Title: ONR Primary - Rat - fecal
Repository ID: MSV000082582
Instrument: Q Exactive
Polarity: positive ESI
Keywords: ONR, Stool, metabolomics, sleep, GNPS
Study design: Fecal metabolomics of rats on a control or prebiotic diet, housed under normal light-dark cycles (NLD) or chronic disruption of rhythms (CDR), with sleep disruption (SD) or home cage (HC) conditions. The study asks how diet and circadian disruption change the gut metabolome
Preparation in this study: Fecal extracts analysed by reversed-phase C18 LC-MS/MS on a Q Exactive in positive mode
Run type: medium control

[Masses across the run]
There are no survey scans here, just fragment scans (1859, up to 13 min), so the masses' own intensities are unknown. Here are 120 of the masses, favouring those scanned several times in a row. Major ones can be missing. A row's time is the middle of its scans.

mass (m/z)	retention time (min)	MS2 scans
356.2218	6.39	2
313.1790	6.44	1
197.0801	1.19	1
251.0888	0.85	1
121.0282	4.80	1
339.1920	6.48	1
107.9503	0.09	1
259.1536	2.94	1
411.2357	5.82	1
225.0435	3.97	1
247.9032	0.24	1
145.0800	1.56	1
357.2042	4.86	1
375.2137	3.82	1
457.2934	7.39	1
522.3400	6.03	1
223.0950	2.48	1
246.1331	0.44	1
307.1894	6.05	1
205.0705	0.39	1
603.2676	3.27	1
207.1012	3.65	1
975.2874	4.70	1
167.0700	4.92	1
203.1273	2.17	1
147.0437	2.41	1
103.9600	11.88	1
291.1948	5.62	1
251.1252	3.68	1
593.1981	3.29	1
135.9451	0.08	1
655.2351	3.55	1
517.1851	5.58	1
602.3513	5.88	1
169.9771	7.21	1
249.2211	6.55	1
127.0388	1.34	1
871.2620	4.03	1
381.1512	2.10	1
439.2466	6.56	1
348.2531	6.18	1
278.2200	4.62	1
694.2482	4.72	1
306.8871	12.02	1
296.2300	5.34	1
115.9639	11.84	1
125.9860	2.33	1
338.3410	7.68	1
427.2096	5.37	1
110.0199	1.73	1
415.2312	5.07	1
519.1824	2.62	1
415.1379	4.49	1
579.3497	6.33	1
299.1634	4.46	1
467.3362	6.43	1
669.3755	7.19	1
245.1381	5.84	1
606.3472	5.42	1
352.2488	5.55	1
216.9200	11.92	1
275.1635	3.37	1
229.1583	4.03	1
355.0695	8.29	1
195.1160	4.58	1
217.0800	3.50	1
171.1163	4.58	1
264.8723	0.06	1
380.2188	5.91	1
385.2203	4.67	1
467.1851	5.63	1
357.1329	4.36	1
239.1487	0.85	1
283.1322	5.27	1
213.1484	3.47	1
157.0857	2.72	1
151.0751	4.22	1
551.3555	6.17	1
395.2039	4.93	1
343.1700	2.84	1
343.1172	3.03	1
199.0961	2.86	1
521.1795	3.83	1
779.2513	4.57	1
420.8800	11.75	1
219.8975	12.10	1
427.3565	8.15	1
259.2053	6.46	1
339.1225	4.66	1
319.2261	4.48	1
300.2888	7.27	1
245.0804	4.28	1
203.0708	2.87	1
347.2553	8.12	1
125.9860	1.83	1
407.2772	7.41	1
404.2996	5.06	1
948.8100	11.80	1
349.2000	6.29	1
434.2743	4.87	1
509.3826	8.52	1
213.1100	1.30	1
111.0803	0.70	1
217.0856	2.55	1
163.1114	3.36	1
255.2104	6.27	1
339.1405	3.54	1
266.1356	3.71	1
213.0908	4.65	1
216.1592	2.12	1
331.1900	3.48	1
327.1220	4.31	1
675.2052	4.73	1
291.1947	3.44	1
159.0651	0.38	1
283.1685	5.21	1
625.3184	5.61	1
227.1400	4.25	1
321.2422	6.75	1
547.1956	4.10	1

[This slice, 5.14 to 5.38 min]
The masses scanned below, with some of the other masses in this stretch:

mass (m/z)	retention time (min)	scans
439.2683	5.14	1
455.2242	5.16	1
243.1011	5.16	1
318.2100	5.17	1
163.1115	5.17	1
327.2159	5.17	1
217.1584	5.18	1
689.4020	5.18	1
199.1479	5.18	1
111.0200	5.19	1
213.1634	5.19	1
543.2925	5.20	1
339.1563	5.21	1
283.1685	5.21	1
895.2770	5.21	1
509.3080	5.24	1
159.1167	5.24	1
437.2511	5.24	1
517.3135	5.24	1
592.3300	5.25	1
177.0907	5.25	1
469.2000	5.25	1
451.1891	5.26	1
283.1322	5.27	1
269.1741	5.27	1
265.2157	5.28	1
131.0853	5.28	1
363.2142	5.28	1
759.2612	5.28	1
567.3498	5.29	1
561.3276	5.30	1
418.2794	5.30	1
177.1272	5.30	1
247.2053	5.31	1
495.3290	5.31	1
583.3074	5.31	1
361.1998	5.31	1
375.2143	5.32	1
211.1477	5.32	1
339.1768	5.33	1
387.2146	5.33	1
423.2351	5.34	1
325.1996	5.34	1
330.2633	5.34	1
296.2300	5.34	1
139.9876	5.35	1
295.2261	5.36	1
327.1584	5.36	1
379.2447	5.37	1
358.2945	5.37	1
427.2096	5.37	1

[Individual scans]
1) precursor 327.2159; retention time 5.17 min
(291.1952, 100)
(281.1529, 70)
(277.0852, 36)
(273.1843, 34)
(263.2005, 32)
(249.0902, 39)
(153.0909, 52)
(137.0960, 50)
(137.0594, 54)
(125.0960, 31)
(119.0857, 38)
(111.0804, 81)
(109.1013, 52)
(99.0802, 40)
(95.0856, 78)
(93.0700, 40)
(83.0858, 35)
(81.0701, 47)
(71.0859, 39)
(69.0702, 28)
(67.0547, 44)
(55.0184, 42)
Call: Ion formula C18H31O5+; adduct and structure open.
Peak assignments: m/z 55.0184 C3H3O+ | m/z 67.0547 C5H7+ | m/z 69.0702 C5H9+ | m/z 71.0859 C5H11+ | m/z 81.0701 C6H9+ | m/z 83.0858 C6H11+ | m/z 93.0700 C7H9+ | m/z 95.0856 C7H11+ | m/z 99.0802 C6H11O+ | m/z 109.1013 C8H13+ | m/z 111.0804 C7H11O+ | m/z 119.0857 C9H11+ | m/z 125.0960 C8H13O+ | m/z 137.0594 C8H9O2+ | m/z 137.0960 C9H13O+ | m/z 153.0909 C9H13O2+ | m/z 263.2005 C17H27O2+ loss of CH2O2 + H2O | m/z 273.1843 C18H25O2+ loss of 3 H2O | m/z 291.1952 C18H27O3+ loss of 2 H2O

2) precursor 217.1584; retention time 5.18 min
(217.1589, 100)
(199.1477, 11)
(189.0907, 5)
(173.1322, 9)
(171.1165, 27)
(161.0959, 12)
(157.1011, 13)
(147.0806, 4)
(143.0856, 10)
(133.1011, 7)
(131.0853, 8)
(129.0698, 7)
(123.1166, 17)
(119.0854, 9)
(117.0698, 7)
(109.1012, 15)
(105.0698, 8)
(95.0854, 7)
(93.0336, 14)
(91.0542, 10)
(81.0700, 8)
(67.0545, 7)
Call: Ion formula C15H21O+; adduct and structure open.
Peak assignments: m/z 67.0545 C5H7+ | m/z 81.0700 C6H9+ | m/z 91.0542 C7H7+ | m/z 93.0336 C6H5O+ | m/z 95.0854 C7H11+ | m/z 105.0698 C8H9+ | m/z 109.1012 C8H13+ | m/z 117.0698 C9H9+ | m/z 119.0854 C9H11+ loss of C6H10O | m/z 123.1166 C9H15+ loss of C6H6O | m/z 129.0698 C10H9+ loss of C5H12O | m/z 131.0853 C10H11+ loss of C5H10O | m/z 133.1011 C10H13+ loss of C5H8O | m/z 143.0856 C11H11+ loss of C4H10O | m/z 147.0806 C10H11O+ loss of C5H10 | m/z 157.1011 C12H13+ loss of C3H8O | m/z 161.0959 C11H13O+ loss of C4H8 | m/z 171.1165 C13H15+ loss of C2H6O | m/z 173.1322 C13H17+ loss of C2H4O | m/z 199.1477 C15H19+ loss of H2O | m/z 217.1589 precursor

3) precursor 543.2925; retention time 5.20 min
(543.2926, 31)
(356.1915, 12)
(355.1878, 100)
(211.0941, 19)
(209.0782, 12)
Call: Likely formula C29H44O8 ([M+Na]+, ion C29H44NaO8+).
Peak assignments: m/z 209.0782 C9H14NaO4+ | m/z 211.0941 C9H16NaO4+ | m/z 355.1878 C20H28NaO4+ | m/z 543.2926 precursor

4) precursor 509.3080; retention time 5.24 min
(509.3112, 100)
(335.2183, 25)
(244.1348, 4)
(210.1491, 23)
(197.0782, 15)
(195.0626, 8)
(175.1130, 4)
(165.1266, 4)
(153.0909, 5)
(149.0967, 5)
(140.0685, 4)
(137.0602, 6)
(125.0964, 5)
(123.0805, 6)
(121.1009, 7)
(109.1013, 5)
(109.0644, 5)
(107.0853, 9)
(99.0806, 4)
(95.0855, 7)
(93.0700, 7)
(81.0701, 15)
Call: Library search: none. Formula: undetermined. Low-mass fragments fit 137.0602 C8H9O2+, 125.0964 C8H13O+, 123.0805 C8H11O+, 121.1009 C9H13+, 109.1013 C8H13+, 109.0644 C7H9O+, 107.0853 C8H11+, 99.0806 C6H11O+, 95.0855 C7H11+, 93.0700 C7H9+, 81.0701 C6H9+.

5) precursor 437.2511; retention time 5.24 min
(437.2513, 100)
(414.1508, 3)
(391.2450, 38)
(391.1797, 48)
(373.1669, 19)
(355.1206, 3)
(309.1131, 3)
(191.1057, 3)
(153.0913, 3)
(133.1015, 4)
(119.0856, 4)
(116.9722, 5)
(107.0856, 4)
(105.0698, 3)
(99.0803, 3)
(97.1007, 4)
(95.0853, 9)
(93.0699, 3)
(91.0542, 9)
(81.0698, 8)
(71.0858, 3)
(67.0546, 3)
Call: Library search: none. Formula: undetermined. Low-mass fragments fit 153.0913 C9H13O2+, 133.1015 C10H13+, 119.0856 C9H11+, 107.0856 C8H11+, 105.0698 C8H9+, 99.0803 C6H11O+, 97.1007 C7H13+, 95.0853 C7H11+, 93.0699 C7H9+, 91.0542 C7H7+, 81.0698 C6H9+, 71.0858 C5H11+, 67.0546 C5H7+. Possible markers: 91.0542 (benzyl or tropylium).

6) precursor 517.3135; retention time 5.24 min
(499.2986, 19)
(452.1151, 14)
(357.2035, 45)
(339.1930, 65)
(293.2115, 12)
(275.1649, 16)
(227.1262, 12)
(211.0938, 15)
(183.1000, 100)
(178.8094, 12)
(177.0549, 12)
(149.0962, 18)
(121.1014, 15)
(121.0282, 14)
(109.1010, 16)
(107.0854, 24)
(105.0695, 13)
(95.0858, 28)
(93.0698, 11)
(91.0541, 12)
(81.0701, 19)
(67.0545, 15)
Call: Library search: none. Formula: undetermined. Low-mass fragments fit 149.0962 C10H13O+, 121.1014 C9H13+, 109.1010 C8H13+, 107.0854 C8H11+, 105.0695 C8H9+, 95.0858 C7H11+, 93.0698 C7H9+, 91.0541 C7H7+, 81.0701 C6H9+, 67.0545 C5H7+.

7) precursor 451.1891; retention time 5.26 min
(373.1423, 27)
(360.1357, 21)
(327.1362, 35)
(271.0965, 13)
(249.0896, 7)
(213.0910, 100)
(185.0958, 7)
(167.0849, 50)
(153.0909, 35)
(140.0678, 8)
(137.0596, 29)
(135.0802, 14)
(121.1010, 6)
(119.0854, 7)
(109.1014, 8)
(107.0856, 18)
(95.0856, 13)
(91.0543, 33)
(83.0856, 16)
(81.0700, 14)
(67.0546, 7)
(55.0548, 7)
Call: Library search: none. Candidate ion formulas, none certain: C22H31N2O6S+ 0.70. Top candidate: [M+H]+ of C22H30N2O6S. If C22H31N2O6S+: fragments: 373.1423 C16H25N2O6S+, 327.1362 C15H23N2O4S+, 249.0896 C9H17N2O4S+, 185.0958 C13H13O+, 153.0909 C9H13O2+, 137.0596 C8H9O2+, 135.0802 C9H11O+, 121.1010 C9H13+, 119.0854 C9H11+, 109.1014 C8H13+, 107.0856 C8H11+, 95.0856 C7H11+, 91.0543 C7H7+, 83.0856 C6H11+, 81.0700 C6H9+, 67.0546 C5H7+, 55.0548 C4H7+. Neutral losses: C6H6 to 373.1423.

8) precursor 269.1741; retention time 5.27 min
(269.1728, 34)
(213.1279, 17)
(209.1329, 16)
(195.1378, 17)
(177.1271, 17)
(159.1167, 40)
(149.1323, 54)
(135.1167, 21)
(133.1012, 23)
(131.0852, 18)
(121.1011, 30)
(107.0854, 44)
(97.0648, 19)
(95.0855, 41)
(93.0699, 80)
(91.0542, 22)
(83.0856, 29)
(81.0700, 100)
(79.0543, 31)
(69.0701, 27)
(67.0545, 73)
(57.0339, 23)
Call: Ion formula C15H25O4+; adduct and structure open.
Peak assignments: m/z 57.0339 C3H5O+ | m/z 67.0545 C5H7+ | m/z 69.0701 C5H9+ | m/z 79.0543 C6H7+ | m/z 81.0700 C6H9+ | m/z 83.0856 C6H11+ | m/z 91.0542 C7H7+ | m/z 93.0699 C7H9+ | m/z 95.0855 C7H11+ | m/z 97.0648 C6H9O+ | m/z 107.0854 C8H11+ | m/z 121.1011 C9H13+ | m/z 131.0852 C10H11+ | m/z 133.1012 C10H13+ | m/z 135.1167 C10H15+ | m/z 149.1323 C11H17+ | m/z 159.1167 C12H15+ | m/z 177.1271 C12H17O+ loss of C3H8O3 | m/z 195.1378 C12H19O2+ loss of C3H6O2 | m/z 269.1728 precursor

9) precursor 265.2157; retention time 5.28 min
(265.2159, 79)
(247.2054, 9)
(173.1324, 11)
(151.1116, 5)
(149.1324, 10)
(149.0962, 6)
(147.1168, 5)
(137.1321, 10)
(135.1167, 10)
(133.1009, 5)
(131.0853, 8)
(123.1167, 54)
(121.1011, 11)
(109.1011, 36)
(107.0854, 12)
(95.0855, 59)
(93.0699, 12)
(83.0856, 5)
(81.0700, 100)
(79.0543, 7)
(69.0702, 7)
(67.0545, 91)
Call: Ion formula C17H29O2+; adduct and structure open.
Peak assignments: m/z 67.0545 C5H7+ | m/z 69.0702 C5H9+ | m/z 79.0543 C6H7+ | m/z 81.0700 C6H9+ | m/z 83.0856 C6H11+ | m/z 93.0699 C7H9+ | m/z 95.0855 C7H11+ | m/z 107.0854 C8H11+ | m/z 109.1011 C8H13+ | m/z 121.1011 C9H13+ | m/z 123.1167 C9H15+ | m/z 131.0853 C10H11+ | m/z 133.1009 C10H13+ | m/z 135.1167 C10H15+ | m/z 137.1321 C10H17+ | m/z 147.1168 C11H15+ | m/z 149.0962 C10H13O+ | m/z 149.1324 C11H17+ | m/z 151.1116 C10H15O+ | m/z 247.2054 C17H27O+ loss of H2O | m/z 265.2159 precursor

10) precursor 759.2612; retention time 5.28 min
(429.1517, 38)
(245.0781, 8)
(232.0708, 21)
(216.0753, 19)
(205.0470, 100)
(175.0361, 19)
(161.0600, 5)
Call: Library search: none. Candidate ion formulas, none certain: C39H44NaO14+ 0.57. Top candidate: [M+Na]+ of C39H44O14. If C39H44NaO14+: fragments: 429.1517 C21H26NaO8+, 245.0781 C12H14NaO4+, 205.0470 C9H10NaO4+, 175.0361 C8H8NaO3+, 161.0600 C10H9O2+.

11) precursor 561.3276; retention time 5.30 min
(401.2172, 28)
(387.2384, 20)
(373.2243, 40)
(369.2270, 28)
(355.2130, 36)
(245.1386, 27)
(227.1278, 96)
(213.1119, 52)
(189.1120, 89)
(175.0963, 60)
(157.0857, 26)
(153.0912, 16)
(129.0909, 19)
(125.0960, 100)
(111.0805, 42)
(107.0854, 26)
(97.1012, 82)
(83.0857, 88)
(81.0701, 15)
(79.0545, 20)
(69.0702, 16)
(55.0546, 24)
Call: Ion formula probably C28H49O11+.
Peak assignments: m/z 55.0546 C4H7+ | m/z 69.0702 C5H9+ | m/z 79.0545 C6H7+ | m/z 81.0701 C6H9+ | m/z 83.0857 C6H11+ | m/z 97.1012 C7H13+ | m/z 107.0854 C8H11+ | m/z 111.0805 C7H11O+ | m/z 125.0960 C8H13O+ | m/z 129.0909 C7H13O2+ | m/z 153.0912 C9H13O2+ | m/z 157.0857 C8H13O3+ | m/z 175.0963 C8H15O4+ | m/z 189.1120 C9H17O4+ | m/z 213.1119 C11H17O4+ | m/z 227.1278 C12H19O4+ | m/z 245.1386 C12H21O5+ | m/z 369.2270 C20H33O6+ | m/z 387.2384 C20H35O7+ | m/z 401.2172 C20H33O8+

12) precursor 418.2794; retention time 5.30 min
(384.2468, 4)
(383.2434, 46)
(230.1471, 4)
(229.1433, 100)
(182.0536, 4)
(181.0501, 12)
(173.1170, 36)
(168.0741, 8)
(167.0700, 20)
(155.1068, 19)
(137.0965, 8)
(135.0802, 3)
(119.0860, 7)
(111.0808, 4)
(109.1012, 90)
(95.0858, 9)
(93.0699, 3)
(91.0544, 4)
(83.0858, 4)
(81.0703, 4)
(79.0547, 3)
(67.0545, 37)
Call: Ion formula probably C21H40NO7+.
Peak assignments: m/z 67.0545 C5H7+ | m/z 81.0703 C6H9+ | m/z 83.0858 C6H11+ | m/z 91.0544 C7H7+ | m/z 95.0858 C7H11+ | m/z 109.1012 C8H13+ | m/z 119.0860 C9H11+ | m/z 137.0965 C9H13O+ | m/z 155.1068 C9H15O2+ | m/z 167.0700 C9H11O3+ | m/z 173.1170 C9H17O3+ | m/z 181.0501 C9H9O4+ | m/z 229.1433 C12H21O4+ | m/z 383.2434 C21H35O6+ loss of H2O + NH3

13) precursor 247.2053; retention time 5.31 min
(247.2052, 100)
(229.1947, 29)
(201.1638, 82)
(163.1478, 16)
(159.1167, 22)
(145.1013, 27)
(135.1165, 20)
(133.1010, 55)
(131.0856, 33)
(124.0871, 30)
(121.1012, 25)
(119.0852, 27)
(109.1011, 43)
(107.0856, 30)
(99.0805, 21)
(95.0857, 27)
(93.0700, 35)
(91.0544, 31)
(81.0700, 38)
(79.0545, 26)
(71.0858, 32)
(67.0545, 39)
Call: Ion formula C17H27O+; adduct and structure open.
Peak assignments: m/z 67.0545 C5H7+ | m/z 71.0858 C5H11+ | m/z 79.0545 C6H7+ | m/z 81.0700 C6H9+ | m/z 91.0544 C7H7+ | m/z 93.0700 C7H9+ | m/z 95.0857 C7H11+ | m/z 99.0805 C6H11O+ | m/z 107.0856 C8H11+ | m/z 109.1011 C8H13+ | m/z 119.0852 C9H11+ | m/z 121.1012 C9H13+ | m/z 131.0856 C10H11+ | m/z 133.1010 C10H13+ | m/z 135.1165 C10H15+ | m/z 145.1013 C11H13+ | m/z 159.1167 C12H15+ loss of C5H12O | m/z 163.1478 C12H19+ loss of C5H8O | m/z 201.1638 C15H21+ loss of C2H6O | m/z 229.1947 C17H25+ loss of H2O | m/z 247.2052 precursor

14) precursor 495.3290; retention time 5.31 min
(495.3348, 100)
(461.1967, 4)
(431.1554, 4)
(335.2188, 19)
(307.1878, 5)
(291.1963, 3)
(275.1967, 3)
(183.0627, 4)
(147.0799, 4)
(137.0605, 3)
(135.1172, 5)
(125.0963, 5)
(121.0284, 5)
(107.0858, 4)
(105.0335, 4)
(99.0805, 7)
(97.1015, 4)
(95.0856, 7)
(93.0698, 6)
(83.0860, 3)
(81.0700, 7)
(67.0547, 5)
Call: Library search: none. Formula: undetermined. Low-mass fragments fit 135.1172 C10H15+, 125.0963 C8H13O+, 107.0858 C8H11+, 99.0805 C6H11O+, 97.1015 C7H13+, 95.0856 C7H11+, 93.0698 C7H9+, 83.0860 C6H11+, 81.0700 C6H9+, 67.0547 C5H7+.

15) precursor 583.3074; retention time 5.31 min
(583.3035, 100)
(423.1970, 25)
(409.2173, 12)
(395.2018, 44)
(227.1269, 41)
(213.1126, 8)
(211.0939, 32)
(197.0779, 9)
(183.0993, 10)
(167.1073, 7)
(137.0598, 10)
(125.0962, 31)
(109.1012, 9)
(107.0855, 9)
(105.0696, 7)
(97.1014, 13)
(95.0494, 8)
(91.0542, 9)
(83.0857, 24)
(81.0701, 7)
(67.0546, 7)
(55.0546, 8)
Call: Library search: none. Formula: undetermined. Low-mass fragments fit 137.0598 C8H9O2+, 125.0962 C8H13O+, 109.1012 C8H13+, 107.0855 C8H11+, 105.0696 C8H9+, 97.1014 C7H13+, 95.0494 C6H7O+, 91.0542 C7H7+, 83.0857 C6H11+, 81.0701 C6H9+, 67.0546 C5H7+, 55.0546 C4H7+. Possible markers: 91.0542 (benzyl or tropylium).

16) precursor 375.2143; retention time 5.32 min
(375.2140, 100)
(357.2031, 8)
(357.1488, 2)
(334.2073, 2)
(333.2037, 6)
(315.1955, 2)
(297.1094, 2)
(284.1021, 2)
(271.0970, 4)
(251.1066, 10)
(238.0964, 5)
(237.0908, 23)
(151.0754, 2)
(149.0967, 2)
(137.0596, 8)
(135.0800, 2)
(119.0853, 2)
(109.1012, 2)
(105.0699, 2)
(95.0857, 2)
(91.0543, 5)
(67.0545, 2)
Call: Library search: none. Formula: undetermined. Neutral losses: C2H2O to 333.2037. Low-mass fragments fit 151.0754 C9H11O2+, 135.0800 C9H11O+, 119.0853 C9H11+, 109.1012 C8H13+, 105.0699 C8H9+, 95.0857 C7H11+, 91.0543 C7H7+, 67.0545 C5H7+. Possible markers: 91.0543 (benzyl or tropylium).

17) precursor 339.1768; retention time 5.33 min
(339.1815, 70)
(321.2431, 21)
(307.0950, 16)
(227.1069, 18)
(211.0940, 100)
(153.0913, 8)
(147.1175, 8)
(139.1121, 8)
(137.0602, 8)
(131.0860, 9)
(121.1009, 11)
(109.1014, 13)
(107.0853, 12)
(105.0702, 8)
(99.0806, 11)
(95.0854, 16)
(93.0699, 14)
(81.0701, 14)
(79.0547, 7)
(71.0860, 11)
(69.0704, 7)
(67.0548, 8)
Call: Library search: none. Candidate ion formulas, none certain: C16H28NaO6+ 0.10. Low-mass fragments fit 153.0913 C9H13O2+, 139.1121 C9H15O+, 137.0602 C8H9O2+, 131.0860 C10H11+, 121.1009 C9H13+, 109.1014 C8H13+, 107.0853 C8H11+, 105.0702 C8H9+, 99.0806 C6H11O+, 95.0854 C7H11+, 93.0699 C7H9+, 81.0701 C6H9+, 79.0547 C6H7+, 71.0860 C5H11+, 69.0704 C5H9+, 67.0548 C5H7+.

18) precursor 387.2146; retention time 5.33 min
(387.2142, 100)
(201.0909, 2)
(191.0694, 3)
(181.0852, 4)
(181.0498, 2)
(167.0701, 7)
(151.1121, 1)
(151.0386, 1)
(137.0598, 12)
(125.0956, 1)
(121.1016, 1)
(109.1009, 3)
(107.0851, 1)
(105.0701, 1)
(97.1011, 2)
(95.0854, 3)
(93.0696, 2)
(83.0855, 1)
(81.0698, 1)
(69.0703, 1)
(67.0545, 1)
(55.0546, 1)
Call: Likely formula C21H32O5 ([M+Na]+, ion C21H32NaO5+). This scan alone may not settle the call.
Chance of each structure for C21H32O5 [M+Na]+: Tetrahydrocortisone, CC12CCC(O)CC1CCC1C2C(=O)CC2(C)C1CCC2(O)C(=O)CO, p=31% | Tetrahydroaldosterone, CC12CCC(O)CC1CCC1C2C2CC3(C(O)O2)C(C(=O)CO)CCC13, p=8% | Insignin A, CC(=O)C1COC(O)C2(O)C3CC=C4CC(O)CCC4(C)C3CCC12C, p=4% | none of these, p=57%
Peak assignments: m/z 55.0546 C4H7+ | m/z 67.0545 C5H7+ | m/z 69.0703 C5H9+ | m/z 81.0698 C6H9+ | m/z 83.0855 C6H11+ | m/z 93.0696 C7H9+ | m/z 95.0854 C7H11+ | m/z 97.1011 C7H13+ | m/z 105.0701 C8H9+ | m/z 107.0851 C8H11+ | m/z 109.1009 C8H13+ | m/z 121.1016 C9H13+ | m/z 125.0956 C8H13O+ | m/z 137.0598 C8H9O2+ | m/z 151.0386 C8H7O3+ | m/z 151.1121 C10H15O+ | m/z 167.0701 C9H11O3+ | m/z 181.0498 C9H9O4+ | m/z 181.0852 C10H13O3+ | m/z 191.0694 C11H11O3+ | m/z 201.0909 C13H13O2+ | m/z 387.2142 precursor

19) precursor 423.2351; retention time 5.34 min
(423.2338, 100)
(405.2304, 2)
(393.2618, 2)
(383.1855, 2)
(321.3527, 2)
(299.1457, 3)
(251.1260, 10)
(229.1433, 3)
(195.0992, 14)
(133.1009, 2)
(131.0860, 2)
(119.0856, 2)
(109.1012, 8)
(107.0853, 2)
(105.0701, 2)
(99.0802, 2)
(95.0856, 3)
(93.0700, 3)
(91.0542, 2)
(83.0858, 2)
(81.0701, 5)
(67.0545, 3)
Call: Likely formula C21H36O7 ([M+Na]+, ion C21H36NaO7+).
Peak assignments: m/z 67.0545 C5H7+ | m/z 81.0701 C6H9+ | m/z 83.0858 C6H11+ | m/z 91.0542 C7H7+ | m/z 93.0700 C7H9+ | m/z 95.0856 C7H11+ | m/z 99.0802 C6H11O+ | m/z 105.0701 C8H9+ | m/z 107.0853 C8H11+ | m/z 109.1012 C8H13+ | m/z 119.0856 C9H11+ | m/z 131.0860 C10H11+ | m/z 133.1009 C10H13+ | m/z 195.0992 C9H16NaO3+ | m/z 229.1433 C12H21O4+ | m/z 251.1260 C12H20NaO4+ | m/z 299.1457 C13H24NaO6+ | m/z 423.2338 precursor

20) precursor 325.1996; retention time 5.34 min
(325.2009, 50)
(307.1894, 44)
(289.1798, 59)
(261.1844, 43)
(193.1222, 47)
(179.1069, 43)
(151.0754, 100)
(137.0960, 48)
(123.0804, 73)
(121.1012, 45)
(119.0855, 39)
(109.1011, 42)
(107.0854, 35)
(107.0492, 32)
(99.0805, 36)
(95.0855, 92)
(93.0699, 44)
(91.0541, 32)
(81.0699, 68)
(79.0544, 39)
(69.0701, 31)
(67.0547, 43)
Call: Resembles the [M+H-2H2O]+ spectrum of FA 18:2;O3 (m/z 293.2111); the precursor differs by +O2. Ion formula C18H29O5+. The link is tentative.
Peak assignments: m/z 67.0547 C5H7+ | m/z 69.0701 C5H9+ | m/z 79.0544 C6H7+ | m/z 81.0699 C6H9+ | m/z 91.0541 C7H7+ | m/z 93.0699 C7H9+ | m/z 95.0855 C7H11+ | m/z 107.0492 C7H7O+ | m/z 107.0854 C8H11+ | m/z 109.1011 C8H13+ | m/z 119.0855 C9H11+ | m/z 121.1012 C9H13+ | m/z 123.0804 C8H11O+ | m/z 137.0960 C9H13O+ | m/z 151.0754 C9H11O2+ | m/z 179.1069 C11H15O2+ | m/z 193.1222 C12H17O2+ | m/z 261.1844 C17H25O2+ loss of CH2O2 + H2O | m/z 289.1798 C18H25O3+ loss of 2 H2O | m/z 307.1894 C18H27O4+ loss of H2O | m/z 325.2009 precursor

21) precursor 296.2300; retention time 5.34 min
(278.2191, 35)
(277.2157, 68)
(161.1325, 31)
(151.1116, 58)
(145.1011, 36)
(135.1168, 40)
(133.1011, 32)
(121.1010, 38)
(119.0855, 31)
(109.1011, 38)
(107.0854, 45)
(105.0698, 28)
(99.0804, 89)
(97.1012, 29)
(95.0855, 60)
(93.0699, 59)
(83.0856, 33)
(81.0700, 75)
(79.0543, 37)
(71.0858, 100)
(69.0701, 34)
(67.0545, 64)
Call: Tentatively the lipid FA 18:3;O (C18H30O3, [M+H]+). The selected precursor is its M+1 isotope peak.

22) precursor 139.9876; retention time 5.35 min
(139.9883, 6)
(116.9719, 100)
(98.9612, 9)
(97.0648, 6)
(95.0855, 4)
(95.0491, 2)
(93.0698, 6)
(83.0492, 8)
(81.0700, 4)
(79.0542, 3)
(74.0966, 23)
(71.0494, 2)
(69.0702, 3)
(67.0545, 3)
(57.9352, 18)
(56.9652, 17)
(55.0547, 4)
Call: Reads as inorganic or metal-containing ion. This scan alone may not settle the call.

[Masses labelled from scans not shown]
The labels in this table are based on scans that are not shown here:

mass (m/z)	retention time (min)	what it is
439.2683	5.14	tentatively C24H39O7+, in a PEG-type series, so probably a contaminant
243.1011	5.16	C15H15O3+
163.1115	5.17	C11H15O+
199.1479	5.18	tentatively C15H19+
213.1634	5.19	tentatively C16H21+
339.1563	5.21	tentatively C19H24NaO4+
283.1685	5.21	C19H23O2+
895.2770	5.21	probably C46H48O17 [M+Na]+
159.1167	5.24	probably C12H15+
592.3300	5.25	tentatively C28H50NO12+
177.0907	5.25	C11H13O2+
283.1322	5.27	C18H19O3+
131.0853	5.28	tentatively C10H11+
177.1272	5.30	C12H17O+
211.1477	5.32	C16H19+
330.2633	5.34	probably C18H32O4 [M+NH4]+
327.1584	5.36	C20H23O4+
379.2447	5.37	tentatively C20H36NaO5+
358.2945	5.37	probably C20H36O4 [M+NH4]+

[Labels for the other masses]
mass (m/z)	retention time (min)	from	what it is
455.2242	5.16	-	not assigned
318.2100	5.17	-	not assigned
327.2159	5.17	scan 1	C18H31O5+
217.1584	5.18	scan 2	C15H21O+
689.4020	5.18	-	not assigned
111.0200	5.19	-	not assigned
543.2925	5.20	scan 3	probably C29H44O8 [M+Na]+
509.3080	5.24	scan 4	not assigned
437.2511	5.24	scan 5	not assigned
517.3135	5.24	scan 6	not assigned
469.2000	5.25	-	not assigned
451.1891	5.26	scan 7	not assigned
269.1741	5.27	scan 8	C15H25O4+
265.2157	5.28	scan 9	C17H29O2+
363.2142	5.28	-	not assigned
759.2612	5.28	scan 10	not assigned
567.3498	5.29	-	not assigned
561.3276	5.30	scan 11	tentatively C28H49O11+
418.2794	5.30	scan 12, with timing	probably [M+NH4]+ of the molecule that gives 423.2351 (C21H36O7)
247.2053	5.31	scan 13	C17H27O+
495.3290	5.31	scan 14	not assigned
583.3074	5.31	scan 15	not assigned
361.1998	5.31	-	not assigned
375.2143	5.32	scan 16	not assigned
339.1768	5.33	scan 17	not assigned
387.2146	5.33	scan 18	probably C21H32O5 [M+Na]+
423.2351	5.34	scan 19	probably C21H36O7 [M+Na]+
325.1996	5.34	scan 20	C18H29O5+
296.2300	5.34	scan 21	perhaps an isotope peak of C18H31O3+
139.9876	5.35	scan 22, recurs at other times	probably an inorganic or metal-containing ion (perhaps background, or a peak's tail)
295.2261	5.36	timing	probably [M+H-H2O]+ of the molecule that gives 330.2633 (C18H32O4)
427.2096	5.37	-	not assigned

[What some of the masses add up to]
- At 5.34 min, 2 masses probably come from one molecule, C21H36O7: 423.2351 [M+Na]+ and 418.2794 [M+NH4]+.
- At 5.34 min, 2 masses probably come from one molecule, C18H32O4: 330.2633 [M+NH4]+ and 295.2261 [M+H-H2O]+.